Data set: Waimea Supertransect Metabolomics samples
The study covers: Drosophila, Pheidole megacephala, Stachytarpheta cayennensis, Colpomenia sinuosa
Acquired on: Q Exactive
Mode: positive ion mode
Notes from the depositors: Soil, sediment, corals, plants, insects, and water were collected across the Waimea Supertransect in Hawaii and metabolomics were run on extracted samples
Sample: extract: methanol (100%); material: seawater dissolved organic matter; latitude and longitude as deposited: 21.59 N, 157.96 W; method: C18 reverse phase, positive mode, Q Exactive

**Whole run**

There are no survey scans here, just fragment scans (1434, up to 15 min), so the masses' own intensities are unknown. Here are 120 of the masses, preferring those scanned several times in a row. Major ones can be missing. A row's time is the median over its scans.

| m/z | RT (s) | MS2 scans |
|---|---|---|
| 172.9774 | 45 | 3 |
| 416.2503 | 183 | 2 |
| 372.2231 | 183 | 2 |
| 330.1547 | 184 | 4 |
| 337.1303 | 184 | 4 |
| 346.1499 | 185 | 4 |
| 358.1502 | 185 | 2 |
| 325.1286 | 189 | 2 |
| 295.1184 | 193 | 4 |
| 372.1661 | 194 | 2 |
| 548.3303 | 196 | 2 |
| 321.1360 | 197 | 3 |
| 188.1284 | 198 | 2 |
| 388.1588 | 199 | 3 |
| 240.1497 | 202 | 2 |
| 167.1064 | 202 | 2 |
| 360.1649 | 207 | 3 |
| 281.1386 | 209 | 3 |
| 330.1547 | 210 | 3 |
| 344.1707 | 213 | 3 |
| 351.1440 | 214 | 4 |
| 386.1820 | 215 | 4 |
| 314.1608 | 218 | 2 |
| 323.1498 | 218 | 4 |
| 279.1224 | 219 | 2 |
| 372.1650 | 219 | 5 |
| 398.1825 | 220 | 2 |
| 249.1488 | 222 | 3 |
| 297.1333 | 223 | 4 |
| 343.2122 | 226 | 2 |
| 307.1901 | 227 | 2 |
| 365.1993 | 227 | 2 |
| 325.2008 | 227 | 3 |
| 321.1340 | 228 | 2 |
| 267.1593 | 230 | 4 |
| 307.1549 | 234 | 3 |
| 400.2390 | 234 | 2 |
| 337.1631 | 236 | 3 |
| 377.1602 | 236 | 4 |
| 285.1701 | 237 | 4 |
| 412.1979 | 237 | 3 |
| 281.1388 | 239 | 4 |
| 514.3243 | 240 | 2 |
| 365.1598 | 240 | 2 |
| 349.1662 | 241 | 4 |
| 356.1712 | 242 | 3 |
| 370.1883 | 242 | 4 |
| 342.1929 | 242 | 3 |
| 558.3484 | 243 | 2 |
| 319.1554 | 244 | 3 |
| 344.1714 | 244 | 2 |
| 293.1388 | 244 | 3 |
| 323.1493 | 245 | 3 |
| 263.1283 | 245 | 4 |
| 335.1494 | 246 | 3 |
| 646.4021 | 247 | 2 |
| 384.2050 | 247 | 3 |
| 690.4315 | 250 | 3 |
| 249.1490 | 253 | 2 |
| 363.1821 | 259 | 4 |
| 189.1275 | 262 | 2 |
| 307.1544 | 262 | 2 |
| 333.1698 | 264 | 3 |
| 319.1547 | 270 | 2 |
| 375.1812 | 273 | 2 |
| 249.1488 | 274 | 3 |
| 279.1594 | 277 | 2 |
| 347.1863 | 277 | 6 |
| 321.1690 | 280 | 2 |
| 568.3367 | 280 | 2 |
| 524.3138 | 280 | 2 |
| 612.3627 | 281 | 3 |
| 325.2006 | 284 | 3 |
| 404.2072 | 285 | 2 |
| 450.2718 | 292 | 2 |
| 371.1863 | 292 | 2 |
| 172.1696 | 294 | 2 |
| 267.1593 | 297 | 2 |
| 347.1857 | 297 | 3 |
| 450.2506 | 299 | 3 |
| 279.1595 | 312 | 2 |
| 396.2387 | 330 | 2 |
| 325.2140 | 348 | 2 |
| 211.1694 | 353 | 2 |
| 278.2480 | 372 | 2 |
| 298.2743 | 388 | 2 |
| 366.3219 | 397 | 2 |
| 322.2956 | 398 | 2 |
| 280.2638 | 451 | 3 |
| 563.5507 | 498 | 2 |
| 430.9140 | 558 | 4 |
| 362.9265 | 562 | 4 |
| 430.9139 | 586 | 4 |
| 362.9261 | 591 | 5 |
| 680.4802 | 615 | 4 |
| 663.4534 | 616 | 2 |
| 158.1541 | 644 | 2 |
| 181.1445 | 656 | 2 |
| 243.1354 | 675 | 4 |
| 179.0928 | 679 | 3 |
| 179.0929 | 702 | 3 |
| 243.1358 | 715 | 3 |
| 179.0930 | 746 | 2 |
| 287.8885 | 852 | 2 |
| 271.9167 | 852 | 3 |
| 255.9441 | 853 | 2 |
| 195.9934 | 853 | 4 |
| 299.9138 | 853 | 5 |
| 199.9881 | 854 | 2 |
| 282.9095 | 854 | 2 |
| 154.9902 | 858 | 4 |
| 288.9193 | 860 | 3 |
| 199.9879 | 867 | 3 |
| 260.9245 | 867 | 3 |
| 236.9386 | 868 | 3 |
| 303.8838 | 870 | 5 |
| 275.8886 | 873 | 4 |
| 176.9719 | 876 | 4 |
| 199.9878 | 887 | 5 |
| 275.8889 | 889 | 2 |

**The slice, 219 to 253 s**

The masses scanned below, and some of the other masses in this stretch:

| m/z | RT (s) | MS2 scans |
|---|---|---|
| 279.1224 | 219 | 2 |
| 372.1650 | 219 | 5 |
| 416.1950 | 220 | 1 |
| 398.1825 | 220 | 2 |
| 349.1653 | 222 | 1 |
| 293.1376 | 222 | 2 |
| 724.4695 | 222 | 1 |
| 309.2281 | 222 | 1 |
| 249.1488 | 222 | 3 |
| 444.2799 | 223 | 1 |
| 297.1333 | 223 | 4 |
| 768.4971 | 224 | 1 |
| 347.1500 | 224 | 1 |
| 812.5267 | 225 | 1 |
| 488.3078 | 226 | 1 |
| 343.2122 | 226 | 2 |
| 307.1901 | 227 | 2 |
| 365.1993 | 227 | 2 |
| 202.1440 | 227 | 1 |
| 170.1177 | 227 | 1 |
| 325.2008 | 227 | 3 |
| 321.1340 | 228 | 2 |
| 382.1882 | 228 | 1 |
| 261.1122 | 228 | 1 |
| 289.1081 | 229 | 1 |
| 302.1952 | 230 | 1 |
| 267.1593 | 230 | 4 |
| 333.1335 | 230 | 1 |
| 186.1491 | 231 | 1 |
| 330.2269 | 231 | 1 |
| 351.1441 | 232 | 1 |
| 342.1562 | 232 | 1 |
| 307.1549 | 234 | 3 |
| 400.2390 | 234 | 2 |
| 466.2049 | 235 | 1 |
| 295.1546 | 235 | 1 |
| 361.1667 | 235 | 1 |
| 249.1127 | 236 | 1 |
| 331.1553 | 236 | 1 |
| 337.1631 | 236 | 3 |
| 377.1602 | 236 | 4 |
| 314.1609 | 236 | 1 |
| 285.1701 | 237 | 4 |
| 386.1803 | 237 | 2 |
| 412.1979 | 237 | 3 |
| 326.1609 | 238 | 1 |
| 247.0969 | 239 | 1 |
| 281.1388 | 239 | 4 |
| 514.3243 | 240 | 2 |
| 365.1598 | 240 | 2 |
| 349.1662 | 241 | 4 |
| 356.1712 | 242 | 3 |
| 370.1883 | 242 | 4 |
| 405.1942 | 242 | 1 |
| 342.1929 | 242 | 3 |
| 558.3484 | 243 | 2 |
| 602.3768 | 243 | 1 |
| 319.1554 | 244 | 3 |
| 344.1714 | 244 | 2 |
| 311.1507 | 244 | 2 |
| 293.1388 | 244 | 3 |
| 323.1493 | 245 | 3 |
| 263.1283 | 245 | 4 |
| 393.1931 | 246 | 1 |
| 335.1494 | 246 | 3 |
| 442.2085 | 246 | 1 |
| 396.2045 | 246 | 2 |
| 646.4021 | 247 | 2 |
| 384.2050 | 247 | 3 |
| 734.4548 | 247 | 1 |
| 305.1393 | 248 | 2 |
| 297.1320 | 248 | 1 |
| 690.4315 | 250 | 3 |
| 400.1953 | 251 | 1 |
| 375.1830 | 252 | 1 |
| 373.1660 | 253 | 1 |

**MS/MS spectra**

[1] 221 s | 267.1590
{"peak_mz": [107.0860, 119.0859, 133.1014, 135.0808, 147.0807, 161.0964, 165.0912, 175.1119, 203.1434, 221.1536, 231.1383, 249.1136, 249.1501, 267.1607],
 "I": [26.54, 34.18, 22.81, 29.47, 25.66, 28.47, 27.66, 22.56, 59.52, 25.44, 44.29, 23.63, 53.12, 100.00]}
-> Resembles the [M+H]+ spectrum of Damsin (C=C1C(=O)OC2C1CCC(C)C1CCC(=O)C12C, m/z 249.1485); the precursor differs by +H2O. Ion formula C15H23O4+. The scaffold is a hypothesis.
Peak formulas, by exact mass:
  267.1607 = C15H23O4+ (precursor)
  249.1501 = C15H21O3+ loss of H2O
  231.1383 = C15H19O2+ loss of 2 H2O
  221.1536 = C14H21O2+ loss of CH2O2
  203.1434 = C14H19O+ loss of CH2O2 + H2O
  175.1119 = C12H15O+ loss of C3H8O3
  165.0912 = C10H13O2+
  161.0964 = C11H13O+
  147.0807 = C10H11O+
  135.0808 = C9H11O+
  133.1014 = C10H13+
  119.0859 = C9H11+
  107.0860 = C8H11+

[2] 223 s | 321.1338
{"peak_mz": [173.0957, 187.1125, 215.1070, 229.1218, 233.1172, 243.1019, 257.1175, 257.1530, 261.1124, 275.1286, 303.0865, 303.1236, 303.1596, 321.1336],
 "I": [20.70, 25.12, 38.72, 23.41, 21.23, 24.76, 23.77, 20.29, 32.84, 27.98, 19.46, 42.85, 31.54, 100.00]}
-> Composition C17H21O6+; not identified further.
Peak formulas, by exact mass:
  321.1336 = C17H21O6+ (precursor)
  303.1236 = C17H19O5+ loss of H2O
  275.1286 = C16H19O4+ loss of CH2O2
  261.1124 = C15H17O4+ loss of C2H4O2
  257.1175 = C16H17O3+ loss of CH2O2 + H2O
  243.1019 = C15H15O3+ loss of C2H6O3
  233.1172 = C14H17O3+ loss of C3H4O3
  215.1070 = C14H15O2+
  187.1125 = C13H15O+

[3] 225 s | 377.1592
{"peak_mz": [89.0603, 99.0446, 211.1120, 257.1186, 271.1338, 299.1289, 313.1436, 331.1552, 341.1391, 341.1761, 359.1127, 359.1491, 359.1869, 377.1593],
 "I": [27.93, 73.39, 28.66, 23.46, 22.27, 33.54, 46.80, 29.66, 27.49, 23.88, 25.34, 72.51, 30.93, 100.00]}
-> Composition C20H25O7+; not identified further.
Peak formulas, by exact mass:
  377.1593 = C20H25O7+ (precursor)
  359.1491 = C20H23O6+ loss of H2O
  341.1391 = C20H21O5+ loss of 2 H2O
  331.1552 = C19H23O5+ loss of CH2O2
  313.1436 = C19H21O4+ loss of CH2O2 + H2O
  299.1289 = C18H19O4+ loss of C2H6O3
  271.1338 = C17H19O3+
  257.1186 = C16H17O3+
  211.1120 = C15H15O+
  99.0446 = C5H7O2+
  89.0603 = C4H9O2+

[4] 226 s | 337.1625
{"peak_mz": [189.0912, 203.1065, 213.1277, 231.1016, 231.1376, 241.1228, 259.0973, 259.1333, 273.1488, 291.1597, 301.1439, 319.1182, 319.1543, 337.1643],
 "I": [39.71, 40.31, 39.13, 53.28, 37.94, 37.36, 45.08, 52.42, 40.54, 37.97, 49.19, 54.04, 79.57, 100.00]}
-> Likely formula C18H24O6 ([M+H]+, ion C18H25O6+).
Peak formulas, by exact mass:
  337.1643 = C18H25O6+ (precursor)
  319.1543 = C18H23O5+ loss of H2O
  301.1439 = C18H21O4+ loss of 2 H2O
  291.1597 = C17H23O4+ loss of CH2O2
  273.1488 = C17H21O3+ loss of CH2O2 + H2O
  259.1333 = C16H19O3+ loss of C2H6O3
  259.0973 = C15H15O4+
  241.1228 = C16H17O2+
  231.1016 = C14H15O3+
  213.1277 = C15H17O+
  203.1065 = C13H15O2+
  189.0912 = C12H13O2+

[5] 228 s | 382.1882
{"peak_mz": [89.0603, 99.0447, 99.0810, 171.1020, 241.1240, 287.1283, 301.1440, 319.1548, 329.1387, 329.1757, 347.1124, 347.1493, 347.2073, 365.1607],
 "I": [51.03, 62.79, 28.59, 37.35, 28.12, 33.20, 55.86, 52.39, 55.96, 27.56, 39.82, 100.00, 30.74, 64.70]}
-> Likely formula C19H24O7 ([M+NH4]+, ion C19H28NO7+).
Peak formulas, by exact mass:
  365.1607 = C19H25O7+ loss of NH3
  347.1493 = C19H23O6+ loss of H2O + NH3
  329.1387 = C19H21O5+ loss of 2 H2O + NH3
  319.1548 = C18H23O5+ loss of CH5NO2
  301.1440 = C18H21O4+
  287.1283 = C17H19O4+
  241.1240 = C16H17O2+
  171.1020 = C9H15O3+
  99.0810 = C6H11O+
  99.0447 = C5H7O2+
  89.0603 = C4H9O2+

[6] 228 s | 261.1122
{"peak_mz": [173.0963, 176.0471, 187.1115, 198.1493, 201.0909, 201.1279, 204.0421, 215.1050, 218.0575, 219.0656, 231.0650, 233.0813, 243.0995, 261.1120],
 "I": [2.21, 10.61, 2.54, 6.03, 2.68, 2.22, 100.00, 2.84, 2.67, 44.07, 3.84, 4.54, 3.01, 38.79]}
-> Composition C15H17O4+; not identified further.
Peak formulas, by exact mass:
  261.1120 = C15H17O4+ (precursor)
  233.0813 = C13H13O4+ loss of C2H4
  219.0656 = C12H11O4+ loss of C3H6
  204.0421 = C11H8O4+•
  176.0471 = C10H8O3+•

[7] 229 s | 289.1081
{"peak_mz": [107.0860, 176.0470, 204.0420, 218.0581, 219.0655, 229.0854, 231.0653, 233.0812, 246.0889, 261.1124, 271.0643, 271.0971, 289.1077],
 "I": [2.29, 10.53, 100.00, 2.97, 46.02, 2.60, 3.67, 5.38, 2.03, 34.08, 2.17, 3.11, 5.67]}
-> Composition C16H17O5+; not identified further.
Peak formulas, by exact mass:
  289.1077 = C16H17O5+ (precursor)
  261.1124 = C15H17O4+ loss of CO
  233.0812 = C13H13O4+ loss of C3H4O
  219.0655 = C12H11O4+ loss of C4H6O
  204.0420 = C11H8O4+•
  176.0470 = C10H8O3+•

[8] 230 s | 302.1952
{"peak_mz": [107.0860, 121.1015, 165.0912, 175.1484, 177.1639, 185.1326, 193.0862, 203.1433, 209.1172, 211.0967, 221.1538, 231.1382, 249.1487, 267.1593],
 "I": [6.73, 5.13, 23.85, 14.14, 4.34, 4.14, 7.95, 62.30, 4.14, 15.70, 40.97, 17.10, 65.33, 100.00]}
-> Composition C15H28NO5+; not identified further.
Peak formulas, by exact mass:
  267.1593 = C15H23O4+ loss of H2O + NH3
  249.1487 = C15H21O3+ loss of 2 H2O + NH3
  231.1382 = C15H19O2+
  221.1538 = C14H21O2+
  209.1172 = C12H17O3+
  203.1433 = C14H19O+
  185.1326 = C14H17+
  177.1639 = C13H21+
  175.1484 = C13H19+
  165.0912 = C10H13O2+
  121.1015 = C9H13+
  107.0860 = C8H11+

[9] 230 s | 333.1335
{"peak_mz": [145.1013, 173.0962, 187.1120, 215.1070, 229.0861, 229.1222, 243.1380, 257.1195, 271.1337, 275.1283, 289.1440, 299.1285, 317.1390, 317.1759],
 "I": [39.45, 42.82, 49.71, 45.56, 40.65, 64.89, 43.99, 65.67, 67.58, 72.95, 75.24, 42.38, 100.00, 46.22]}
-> Best ion formula, uncertain: C18H21O6+.
Peak formulas, by exact mass:
  289.1440 = C17H21O4+ loss of CO2
  275.1283 = C16H19O4+ loss of C2H2O2
  271.1337 = C17H19O3+ loss of CH2O3
  257.1195 = C16H17O3+ loss of C2H4O3
  243.1380 = C16H19O2+ loss of C2H2O4
  229.1222 = C15H17O2+
  229.0861 = C14H13O3+
  215.1070 = C14H15O2+
  187.1120 = C13H15O+
  173.0962 = C12H13O+
  145.1013 = C11H13+

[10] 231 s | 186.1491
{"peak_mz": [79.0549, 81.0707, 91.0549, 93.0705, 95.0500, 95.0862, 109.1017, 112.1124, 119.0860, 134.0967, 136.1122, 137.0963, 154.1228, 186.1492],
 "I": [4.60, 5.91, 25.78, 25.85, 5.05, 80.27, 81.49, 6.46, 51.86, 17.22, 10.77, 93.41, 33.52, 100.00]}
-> Composition C10H20NO2+; not identified further.
Peak formulas, by exact mass:
  186.1492 = C10H20NO2+ (precursor)
  154.1228 = C9H16NO+ loss of CH4O
  137.0963 = C9H13O+
  136.1122 = C9H14N+
  134.0967 = C9H12N+
  119.0860 = C9H11+
  112.1124 = C7H14N+ loss of C3H6O2
  109.1017 = C8H13+ loss of C2H7NO2
  95.0862 = C7H11+ loss of C3H9NO2
  95.0500 = C6H7O+
  93.0705 = C7H9+
  91.0549 = C7H7+
  81.0707 = C6H9+
  79.0549 = C6H7+

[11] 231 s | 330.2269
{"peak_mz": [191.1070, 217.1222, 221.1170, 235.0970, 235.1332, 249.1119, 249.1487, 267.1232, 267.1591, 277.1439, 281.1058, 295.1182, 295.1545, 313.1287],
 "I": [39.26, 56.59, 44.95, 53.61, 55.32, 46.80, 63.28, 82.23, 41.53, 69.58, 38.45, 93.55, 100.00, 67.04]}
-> Composition C17H32NO5+; not identified further. This scan alone may not settle the call. Much of the strong signal is not assigned to this ion.

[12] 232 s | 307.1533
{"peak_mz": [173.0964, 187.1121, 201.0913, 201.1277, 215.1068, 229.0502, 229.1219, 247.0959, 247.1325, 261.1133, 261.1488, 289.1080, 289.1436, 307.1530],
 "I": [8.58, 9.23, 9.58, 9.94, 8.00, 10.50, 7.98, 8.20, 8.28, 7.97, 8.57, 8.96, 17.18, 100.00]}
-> Losses from the precursor: H2O to 289.1436, CH2O2 to 261.1488, C2H6O to 261.1133, C2H4O2 to 247.1325.

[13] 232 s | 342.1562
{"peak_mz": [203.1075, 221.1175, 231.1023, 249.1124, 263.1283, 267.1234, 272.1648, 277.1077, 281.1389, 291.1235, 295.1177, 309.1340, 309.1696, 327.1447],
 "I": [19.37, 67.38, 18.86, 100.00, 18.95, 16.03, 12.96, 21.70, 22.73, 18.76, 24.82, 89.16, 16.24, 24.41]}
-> Likely formula C16H20O7 ([M+NH4]+, ion C16H24NO7+). This scan alone may not settle the call.
Peak formulas, by exact mass:
  295.1177 = C15H19O6+ loss of CH5NO
  281.1389 = C15H21O5+ loss of CH3NO2
  277.1077 = C15H17O5+
  267.1234 = C14H19O5+ loss of C2H5NO2
  263.1283 = C15H19O4+ loss of CH5NO3
  249.1124 = C14H17O4+ loss of C2H7NO3
  231.1023 = C14H15O3+
  221.1175 = C13H17O3+
  203.1075 = C13H15O2+

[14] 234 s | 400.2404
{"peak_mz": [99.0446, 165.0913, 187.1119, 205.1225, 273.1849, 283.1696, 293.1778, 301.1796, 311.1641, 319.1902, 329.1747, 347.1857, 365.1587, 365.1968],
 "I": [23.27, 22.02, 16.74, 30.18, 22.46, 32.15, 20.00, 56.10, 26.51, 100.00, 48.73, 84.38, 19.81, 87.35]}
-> By mass alone: 99.0446 C5H7O2+.

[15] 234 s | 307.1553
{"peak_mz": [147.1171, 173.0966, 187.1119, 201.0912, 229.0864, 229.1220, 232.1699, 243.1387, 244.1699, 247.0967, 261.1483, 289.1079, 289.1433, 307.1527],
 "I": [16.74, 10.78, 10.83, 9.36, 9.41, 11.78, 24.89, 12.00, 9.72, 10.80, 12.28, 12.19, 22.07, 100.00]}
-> By mass alone: 147.1171 C11H15+.

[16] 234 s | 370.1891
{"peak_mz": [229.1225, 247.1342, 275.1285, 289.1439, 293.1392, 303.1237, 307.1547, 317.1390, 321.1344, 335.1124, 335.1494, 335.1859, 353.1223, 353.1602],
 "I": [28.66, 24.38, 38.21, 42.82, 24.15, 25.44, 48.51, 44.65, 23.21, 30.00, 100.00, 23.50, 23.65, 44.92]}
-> Reads as calcium adduct ion (CaC17H32NO5+).

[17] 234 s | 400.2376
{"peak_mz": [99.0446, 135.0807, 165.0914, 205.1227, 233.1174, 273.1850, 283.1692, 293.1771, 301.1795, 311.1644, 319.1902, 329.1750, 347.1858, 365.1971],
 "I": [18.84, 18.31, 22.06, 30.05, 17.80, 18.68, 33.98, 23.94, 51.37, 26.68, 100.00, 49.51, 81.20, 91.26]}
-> By mass alone: 99.0446 C5H7O2+.

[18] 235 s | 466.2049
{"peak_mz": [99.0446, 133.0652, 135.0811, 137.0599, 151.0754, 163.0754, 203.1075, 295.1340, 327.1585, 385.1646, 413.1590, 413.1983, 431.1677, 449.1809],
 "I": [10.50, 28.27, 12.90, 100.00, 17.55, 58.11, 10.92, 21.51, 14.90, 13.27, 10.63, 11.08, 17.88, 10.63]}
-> Losses from the precursor: NH3 to 449.1809, H2O + NH3 to 431.1677. By mass alone: 135.0811 C9H11O+, 99.0446 C5H7O2+. Ranked ion formulas (unconfirmed): C19H36N3O6S2+ 0.42; C27H32NO4S+ 0.42; C21H33NNaO9+ 0.10.

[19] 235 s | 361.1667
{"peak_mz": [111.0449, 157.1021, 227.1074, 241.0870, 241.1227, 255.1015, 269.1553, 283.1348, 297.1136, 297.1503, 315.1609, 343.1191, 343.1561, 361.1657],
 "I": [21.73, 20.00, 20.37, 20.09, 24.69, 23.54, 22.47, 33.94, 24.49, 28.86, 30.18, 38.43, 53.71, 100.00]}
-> Reads as calcium adduct ion (CaC17H30O4Na+).

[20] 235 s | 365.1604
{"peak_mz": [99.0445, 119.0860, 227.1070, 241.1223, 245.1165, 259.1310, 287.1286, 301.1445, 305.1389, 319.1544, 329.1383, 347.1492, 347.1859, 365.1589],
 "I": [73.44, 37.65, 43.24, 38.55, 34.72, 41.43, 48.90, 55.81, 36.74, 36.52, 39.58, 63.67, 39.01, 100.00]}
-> Likely formula C19H24O7 ([M+H]+, ion C19H25O7+).
Peak formulas, by exact mass:
  365.1589 = C19H25O7+ (precursor)
  347.1492 = C19H23O6+ loss of H2O
  329.1383 = C19H21O5+ loss of 2 H2O
  319.1544 = C18H23O5+ loss of CH2O2
  305.1389 = C17H21O5+ loss of C2H4O2
  301.1445 = C18H21O4+ loss of CH2O2 + H2O
  287.1286 = C17H19O4+ loss of C2H6O3
  241.1223 = C16H17O2+
  227.1070 = C15H15O2+
  119.0860 = C9H11+
  99.0445 = C5H7O2+

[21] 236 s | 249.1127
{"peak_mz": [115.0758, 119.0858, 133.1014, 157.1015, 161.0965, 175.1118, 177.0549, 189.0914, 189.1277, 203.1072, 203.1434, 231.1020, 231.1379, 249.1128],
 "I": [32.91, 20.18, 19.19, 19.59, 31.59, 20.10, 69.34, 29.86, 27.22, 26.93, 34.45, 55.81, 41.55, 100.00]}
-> Composition C14H17O4+; not identified further.
Peak formulas, by exact mass:
  249.1128 = C14H17O4+ (precursor)
  231.1020 = C14H15O3+ loss of H2O
  203.1072 = C13H15O2+ loss of CH2O2
  189.0914 = C12H13O2+ loss of C2H4O2
  177.0549 = C10H9O3+ loss of C4H8O
  175.1118 = C12H15O+ loss of C2H2O3
  161.0965 = C11H13O+ loss of C3H4O3
  157.1015 = C12H13+ loss of C2H4O4
  133.1014 = C10H13+
  119.0858 = C9H11+
  115.0758 = C6H11O2+

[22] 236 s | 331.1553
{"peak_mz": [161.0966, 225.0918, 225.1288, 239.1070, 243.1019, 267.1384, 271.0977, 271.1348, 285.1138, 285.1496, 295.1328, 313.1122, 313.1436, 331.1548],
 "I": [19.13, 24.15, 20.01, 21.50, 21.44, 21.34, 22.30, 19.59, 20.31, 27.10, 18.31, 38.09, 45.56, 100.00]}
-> Composition C19H23O5+; not identified further.
Peak formulas, by exact mass:
  331.1548 = C19H23O5+ (precursor)
  313.1436 = C19H21O4+ loss of H2O
  295.1328 = C19H19O3+ loss of 2 H2O
  285.1496 = C18H21O3+ loss of CH2O2
  285.1138 = C17H17O4+ loss of C2H6O
  271.1348 = C17H19O3+ loss of C2H4O2
  271.0977 = C16H15O4+ loss of C3H8O
  267.1384 = C18H19O2+ loss of CH2O2 + H2O
  243.1019 = C15H15O3+ loss of C4H8O2
  239.1070 = C16H15O2+ loss of C3H8O3
  225.1288 = C16H17O+
  225.0918 = C15H13O2+
  161.0966 = C11H13O+

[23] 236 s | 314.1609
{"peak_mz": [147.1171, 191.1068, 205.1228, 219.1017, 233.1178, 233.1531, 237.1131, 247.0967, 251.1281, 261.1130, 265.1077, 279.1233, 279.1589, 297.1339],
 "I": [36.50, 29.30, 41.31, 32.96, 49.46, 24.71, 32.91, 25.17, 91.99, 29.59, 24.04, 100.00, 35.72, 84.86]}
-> Likely formula C15H20O6 ([M+NH4]+, ion C15H24NO6+).
Peak formulas, by exact mass:
  297.1339 = C15H21O6+ loss of NH3
  279.1233 = C15H19O5+ loss of H2O + NH3
  265.1077 = C14H17O5+
  261.1130 = C15H17O4+ loss of 2 H2O + NH3
  251.1281 = C14H19O4+ loss of CH5NO2
  247.0967 = C14H15O4+
  237.1131 = C13H17O4+ loss of C2H7NO2
  233.1178 = C14H17O3+
  219.1017 = C13H15O3+
  205.1228 = C13H17O2+
  191.1068 = C12H15O2+
  147.1171 = C11H15+

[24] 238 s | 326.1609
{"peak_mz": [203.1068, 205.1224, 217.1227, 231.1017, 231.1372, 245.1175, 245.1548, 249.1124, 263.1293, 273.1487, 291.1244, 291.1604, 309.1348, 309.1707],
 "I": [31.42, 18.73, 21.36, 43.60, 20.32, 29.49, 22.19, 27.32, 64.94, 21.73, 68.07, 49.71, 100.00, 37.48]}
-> Likely formula C16H20O6 ([M+NH4]+, ion C16H24NO6+).
Peak formulas, by exact mass:
  309.1348 = C16H21O6+ loss of NH3
  291.1244 = C16H19O5+ loss of H2O + NH3
  263.1293 = C15H19O4+ loss of CH5NO2
  249.1124 = C14H17O4+ loss of C2H7NO2
  245.1175 = C15H17O3+
  231.1017 = C14H15O3+
  217.1227 = C14H17O2+
  205.1224 = C13H17O2+
  203.1068 = C13H15O2+

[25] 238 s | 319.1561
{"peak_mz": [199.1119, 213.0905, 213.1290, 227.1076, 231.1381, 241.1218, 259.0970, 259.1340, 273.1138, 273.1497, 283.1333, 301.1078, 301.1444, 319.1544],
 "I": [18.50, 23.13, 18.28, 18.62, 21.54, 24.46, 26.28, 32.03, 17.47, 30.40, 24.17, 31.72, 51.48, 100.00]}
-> Likely formula C18H22O5 ([M+H]+, ion C18H23O5+).
Peak formulas, by exact mass:
  319.1544 = C18H23O5+ (precursor)
  301.1444 = C18H21O4+ loss of H2O
  283.1333 = C18H19O3+ loss of 2 H2O
  273.1497 = C17H21O3+ loss of CH2O2
  273.1138 = C16H17O4+ loss of C2H6O
  259.1340 = C16H19O3+ loss of C2H4O2
  259.0970 = C15H15O4+ loss of C3H8O
  231.1381 = C15H19O2+ loss of C3H4O3
  227.1076 = C15H15O2+ loss of C3H8O3
  213.1290 = C15H17O+
  199.1119 = C14H15O+

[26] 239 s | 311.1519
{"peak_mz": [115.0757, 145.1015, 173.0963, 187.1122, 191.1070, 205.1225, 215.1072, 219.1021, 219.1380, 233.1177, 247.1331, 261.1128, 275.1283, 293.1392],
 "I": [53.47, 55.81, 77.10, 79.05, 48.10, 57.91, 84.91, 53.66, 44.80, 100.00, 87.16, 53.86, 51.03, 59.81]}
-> By mass alone: 145.1015 C11H13+. Ranked ion formulas (unconfirmed): C16H24ClN2O2+ 0.31; C15H24N2O3P+ 0.16; C17H19N4O2+ 0.11.

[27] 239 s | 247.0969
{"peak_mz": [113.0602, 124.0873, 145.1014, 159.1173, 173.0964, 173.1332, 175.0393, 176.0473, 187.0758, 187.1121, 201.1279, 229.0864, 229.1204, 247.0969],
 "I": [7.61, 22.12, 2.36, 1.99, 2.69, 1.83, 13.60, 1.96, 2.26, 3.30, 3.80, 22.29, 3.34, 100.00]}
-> Composition C14H15O4+; not identified further. This scan alone may not settle the call.
Peak formulas, by exact mass:
  247.0969 = C14H15O4+ (precursor)
  229.0864 = C14H13O3+ loss of H2O
  187.0758 = C12H11O2+ loss of C2H4O2
  175.0393 = C10H7O3+ loss of C4H8O
  173.0964 = C12H13O+ loss of C2H2O3
  159.1173 = C12H15+ loss of C2O4
  145.1014 = C11H13+
  113.0602 = C6H9O2+

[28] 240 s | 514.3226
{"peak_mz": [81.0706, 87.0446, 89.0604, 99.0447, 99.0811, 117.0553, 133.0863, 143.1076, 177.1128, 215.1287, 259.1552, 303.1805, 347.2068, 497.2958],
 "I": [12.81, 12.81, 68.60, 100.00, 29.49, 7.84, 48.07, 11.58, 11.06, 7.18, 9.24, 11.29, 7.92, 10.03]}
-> Likely formula C23H44O11 ([M+NH4]+, ion C23H48NO11+).
Peak formulas, by exact mass:
  497.2958 = C23H45O11+ loss of NH3
  259.1552 = C13H23O5+
  215.1287 = C11H19O4+
  177.1128 = C8H17O4+
  143.1076 = C8H15O2+
  133.0863 = C6H13O3+
  117.0553 = C5H9O3+
  99.0811 = C6H11O+
  99.0447 = C5H7O2+
  89.0604 = C4H9O2+
  87.0446 = C4H7O2+
  81.0706 = C6H9+

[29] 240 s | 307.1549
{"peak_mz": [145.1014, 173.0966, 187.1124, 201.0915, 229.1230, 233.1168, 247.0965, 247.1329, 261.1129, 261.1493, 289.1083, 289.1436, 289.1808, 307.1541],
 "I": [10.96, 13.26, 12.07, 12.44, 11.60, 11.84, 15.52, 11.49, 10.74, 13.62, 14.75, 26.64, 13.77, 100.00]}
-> Likely formula C17H22O5 ([M+H]+, ion C17H23O5+).
Peak formulas, by exact mass:
  307.1541 = C17H23O5+ (precursor)
  289.1436 = C17H21O4+ loss of H2O
  261.1493 = C16H21O3+ loss of CH2O2
  261.1129 = C15H17O4+ loss of C2H6O
  247.1329 = C15H19O3+ loss of C2H4O2
  247.0965 = C14H15O4+ loss of C3H8O
  229.1230 = C15H17O2+ loss of C2H6O3
  201.0915 = C13H13O2+
  187.1124 = C13H15O+
  173.0966 = C12H13O+
  145.1014 = C11H13+
Ranked candidates for C17H22O5 [M+H]+:
  12% Tenulin, CC1CC2OC(=O)C3(C)C2C(OC3(C)O)C2(C)C(=O)C=CC12
  88% not listed

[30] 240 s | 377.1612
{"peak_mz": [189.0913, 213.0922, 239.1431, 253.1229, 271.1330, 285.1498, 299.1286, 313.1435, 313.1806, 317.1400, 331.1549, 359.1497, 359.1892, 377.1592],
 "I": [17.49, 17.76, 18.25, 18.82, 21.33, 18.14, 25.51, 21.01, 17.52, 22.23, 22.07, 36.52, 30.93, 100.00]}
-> Likely formula C20H24O7 ([M+H]+, ion C20H25O7+).
Peak formulas, by exact mass:
  377.1592 = C20H25O7+ (precursor)
  359.1497 = C20H23O6+ loss of H2O
  331.1549 = C19H23O5+ loss of CH2O2
  317.1400 = C18H21O5+ loss of C2H4O2
  313.1435 = C19H21O4+ loss of CH2O2 + H2O
  299.1286 = C18H19O4+ loss of C2H6O3
  285.1498 = C18H21O3+ loss of C2H4O4
  271.1330 = C17H19O3+
  253.1229 = C17H17O2+
  239.1431 = C17H19O+
  213.0922 = C14H13O2+
  189.0913 = C12H13O2+

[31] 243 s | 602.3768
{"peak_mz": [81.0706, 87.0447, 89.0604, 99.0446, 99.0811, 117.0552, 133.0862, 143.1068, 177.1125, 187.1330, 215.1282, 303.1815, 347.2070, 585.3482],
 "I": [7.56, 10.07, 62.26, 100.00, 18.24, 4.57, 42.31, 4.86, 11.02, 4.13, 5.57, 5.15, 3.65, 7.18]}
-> Likely formula C27H52O13 ([M+NH4]+, ion C27H56NO13+).
Peak formulas, by exact mass:
  585.3482 = C27H53O13+ loss of NH3
  303.1815 = C15H27O6+
  215.1282 = C11H19O4+
  187.1330 = C10H19O3+
  177.1125 = C8H17O4+
  143.1068 = C8H15O2+
  133.0862 = C6H13O3+
  117.0552 = C5H9O3+
  99.0811 = C6H11O+
  99.0446 = C5H7O2+
  89.0604 = C4H9O2+
  87.0447 = C4H7O2+
  81.0706 = C6H9+

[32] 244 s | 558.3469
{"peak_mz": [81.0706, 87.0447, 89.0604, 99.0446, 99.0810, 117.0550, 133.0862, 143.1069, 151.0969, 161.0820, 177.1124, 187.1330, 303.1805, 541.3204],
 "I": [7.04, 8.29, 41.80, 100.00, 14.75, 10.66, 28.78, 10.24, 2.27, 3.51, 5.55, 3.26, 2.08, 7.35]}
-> Composition C25H52NO12+; not identified further.
Peak formulas, by exact mass:
  177.1124 = C8H17O4+
  143.1069 = C8H15O2+
  133.0862 = C6H13O3+
  117.0550 = C5H9O3+
  99.0810 = C6H11O+
  99.0446 = C5H7O2+
  89.0604 = C4H9O2+
  87.0447 = C4H7O2+
  81.0706 = C6H9+

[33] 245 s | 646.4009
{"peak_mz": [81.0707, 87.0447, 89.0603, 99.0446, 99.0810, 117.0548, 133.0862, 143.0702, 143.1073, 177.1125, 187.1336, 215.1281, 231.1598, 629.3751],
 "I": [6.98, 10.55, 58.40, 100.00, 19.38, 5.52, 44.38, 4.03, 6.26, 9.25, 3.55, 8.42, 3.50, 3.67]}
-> Likely formula C29H56O14 ([M+NH4]+, ion C29H60NO14+). Likely class: Carboxylic acids and derivatives.
Peak formulas, by exact mass:
  215.1281 = C11H19O4+
  177.1125 = C8H17O4+
  143.1073 = C8H15O2+
  143.0702 = C7H11O3+
  133.0862 = C6H13O3+
  117.0548 = C5H9O3+
  99.0810 = C6H11O+
  99.0446 = C5H7O2+
  89.0603 = C4H9O2+
  87.0447 = C4H7O2+
  81.0707 = C6H9+
Ranked candidates for C29H56O14 [M+NH4]+:
  21% C#CCOCCOCCOCCOCCOCCOCCOCCOCCOCCOCCOCCOCCOCCO
  79% not listed

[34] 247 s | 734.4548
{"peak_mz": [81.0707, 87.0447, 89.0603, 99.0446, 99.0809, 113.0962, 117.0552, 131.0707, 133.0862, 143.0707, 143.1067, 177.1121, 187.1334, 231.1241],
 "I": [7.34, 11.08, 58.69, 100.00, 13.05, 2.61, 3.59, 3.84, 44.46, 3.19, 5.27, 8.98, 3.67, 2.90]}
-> Likely formula C33H64O16 ([M+NH4]+, ion C33H68NO16+).
Peak formulas, by exact mass:
  177.1121 = C8H17O4+
  143.1067 = C8H15O2+
  133.0862 = C6H13O3+
  99.0809 = C6H11O+
  99.0446 = C5H7O2+
  89.0603 = C4H9O2+
  87.0447 = C4H7O2+
  81.0707 = C6H9+

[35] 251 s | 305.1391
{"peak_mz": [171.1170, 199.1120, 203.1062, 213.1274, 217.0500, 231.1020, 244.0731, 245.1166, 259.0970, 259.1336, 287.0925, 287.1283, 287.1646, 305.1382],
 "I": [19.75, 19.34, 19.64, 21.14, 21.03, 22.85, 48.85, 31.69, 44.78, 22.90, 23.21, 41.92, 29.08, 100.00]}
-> Composition C17H21O5+; not identified further.
Peak formulas, by exact mass:
  305.1382 = C17H21O5+ (precursor)
  287.1283 = C17H19O4+ loss of H2O
  259.1336 = C16H19O3+ loss of CH2O2
  259.0970 = C15H15O4+ loss of C2H6O
  244.0731 = C14H12O4+•
  231.1020 = C14H15O3+ loss of C3H6O2
  217.0500 = C12H9O4+ loss of C5H12O
  213.1274 = C15H17O+ loss of C2H4O4
  199.1120 = C14H15O+
  171.1170 = C13H15+

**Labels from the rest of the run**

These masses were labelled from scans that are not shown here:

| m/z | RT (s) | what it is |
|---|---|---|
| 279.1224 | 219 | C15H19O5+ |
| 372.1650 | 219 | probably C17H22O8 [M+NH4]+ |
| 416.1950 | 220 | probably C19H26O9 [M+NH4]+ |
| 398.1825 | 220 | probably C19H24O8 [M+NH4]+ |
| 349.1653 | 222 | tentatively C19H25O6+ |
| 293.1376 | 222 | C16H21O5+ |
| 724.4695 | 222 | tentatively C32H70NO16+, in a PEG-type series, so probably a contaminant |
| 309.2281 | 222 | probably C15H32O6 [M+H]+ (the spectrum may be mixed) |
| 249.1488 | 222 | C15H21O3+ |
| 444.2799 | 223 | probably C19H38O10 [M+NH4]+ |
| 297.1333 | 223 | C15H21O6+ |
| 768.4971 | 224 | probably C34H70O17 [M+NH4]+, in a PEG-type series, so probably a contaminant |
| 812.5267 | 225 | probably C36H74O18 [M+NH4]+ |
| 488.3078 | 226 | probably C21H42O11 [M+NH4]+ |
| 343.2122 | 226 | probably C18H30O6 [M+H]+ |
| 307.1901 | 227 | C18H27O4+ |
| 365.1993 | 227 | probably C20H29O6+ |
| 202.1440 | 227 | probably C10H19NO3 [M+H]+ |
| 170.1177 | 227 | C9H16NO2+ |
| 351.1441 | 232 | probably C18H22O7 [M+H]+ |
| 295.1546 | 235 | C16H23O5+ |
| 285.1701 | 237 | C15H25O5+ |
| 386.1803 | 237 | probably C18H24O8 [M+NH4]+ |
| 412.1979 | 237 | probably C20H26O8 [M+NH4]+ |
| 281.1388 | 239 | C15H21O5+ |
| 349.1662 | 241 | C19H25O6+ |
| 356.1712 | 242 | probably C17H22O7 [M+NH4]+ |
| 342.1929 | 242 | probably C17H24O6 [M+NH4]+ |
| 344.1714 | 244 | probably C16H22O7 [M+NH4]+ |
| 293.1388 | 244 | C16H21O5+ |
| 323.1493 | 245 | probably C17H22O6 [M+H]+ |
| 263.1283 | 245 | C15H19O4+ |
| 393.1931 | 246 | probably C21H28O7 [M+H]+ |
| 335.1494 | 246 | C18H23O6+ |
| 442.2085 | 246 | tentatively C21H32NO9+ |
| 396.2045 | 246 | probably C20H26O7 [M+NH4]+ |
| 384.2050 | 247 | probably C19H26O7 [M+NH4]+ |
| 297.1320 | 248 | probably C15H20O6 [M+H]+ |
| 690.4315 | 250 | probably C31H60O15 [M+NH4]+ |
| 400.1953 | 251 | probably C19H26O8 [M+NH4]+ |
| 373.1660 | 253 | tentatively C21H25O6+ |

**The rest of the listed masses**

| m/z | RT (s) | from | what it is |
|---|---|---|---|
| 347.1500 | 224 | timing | probably [M+H-H2O]+ of the molecule that gives 382.1882 (C19H24O7) |
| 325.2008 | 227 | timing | probably [M+H-H2O]+ of the molecule that gives 343.2122 (C18H30O6) |
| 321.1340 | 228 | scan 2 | C17H21O6+ |
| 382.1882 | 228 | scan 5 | probably C19H24O7 [M+NH4]+ |
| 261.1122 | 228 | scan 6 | C15H17O4+ |
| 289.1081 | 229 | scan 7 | C16H17O5+ |
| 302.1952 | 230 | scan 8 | C15H28NO5+ |
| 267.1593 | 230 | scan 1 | C15H23O4+ |
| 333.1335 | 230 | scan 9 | tentatively C18H21O6+ |
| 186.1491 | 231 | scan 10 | C10H20NO2+ |
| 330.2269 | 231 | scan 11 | probably C17H32NO5+ (the spectrum may be mixed) |
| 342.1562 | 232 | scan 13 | probably C16H20O7 [M+NH4]+ |
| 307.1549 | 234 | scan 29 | probably C17H22O5 [M+H]+ |
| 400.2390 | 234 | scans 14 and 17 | unknown |
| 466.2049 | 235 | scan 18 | unknown |
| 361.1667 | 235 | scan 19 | probably a calcium adduct ion |
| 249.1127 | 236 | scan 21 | C14H17O4+ |
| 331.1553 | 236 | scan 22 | C19H23O5+ |
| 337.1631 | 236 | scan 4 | probably C18H24O6 [M+H]+ |
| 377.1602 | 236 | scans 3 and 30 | probably C20H24O7 [M+H]+ |
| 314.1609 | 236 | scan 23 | probably C15H20O6 [M+NH4]+ |
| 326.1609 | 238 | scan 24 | probably C16H20O6 [M+NH4]+ |
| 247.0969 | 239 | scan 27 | probably C14H15O4+ |
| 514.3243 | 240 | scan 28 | probably C23H44O11 [M+NH4]+ |
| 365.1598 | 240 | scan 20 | probably C19H24O7 [M+H]+ |
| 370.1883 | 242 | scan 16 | probably a calcium adduct ion |
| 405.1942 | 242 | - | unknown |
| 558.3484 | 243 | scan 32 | C25H52NO12+ |
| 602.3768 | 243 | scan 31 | probably C27H52O13 [M+NH4]+ |
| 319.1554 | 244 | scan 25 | probably C18H22O5 [M+H]+ |
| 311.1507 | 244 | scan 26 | unknown |
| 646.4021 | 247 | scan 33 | probably C29H56O14 [M+NH4]+ |
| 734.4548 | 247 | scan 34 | probably C33H64O16 [M+NH4]+ |
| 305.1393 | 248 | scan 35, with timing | probably [M+H-H2O]+ of the molecule that gives 323.1493 (C17H22O6) |
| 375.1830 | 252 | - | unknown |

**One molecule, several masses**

- At 226 s, 2 masses probably come from one molecule, C18H30O6: 343.2122 [M+H]+ and 325.2008 [M+H-H2O]+.
- At 228 s, 2 masses probably come from one molecule, C19H24O7: 382.1882 [M+NH4]+ and 347.1500 [M+H-H2O]+.
- At 245 s, 2 masses probably come from one molecule, C17H22O6: 323.1493 [M+H]+ and 305.1393 [M+H-H2O]+.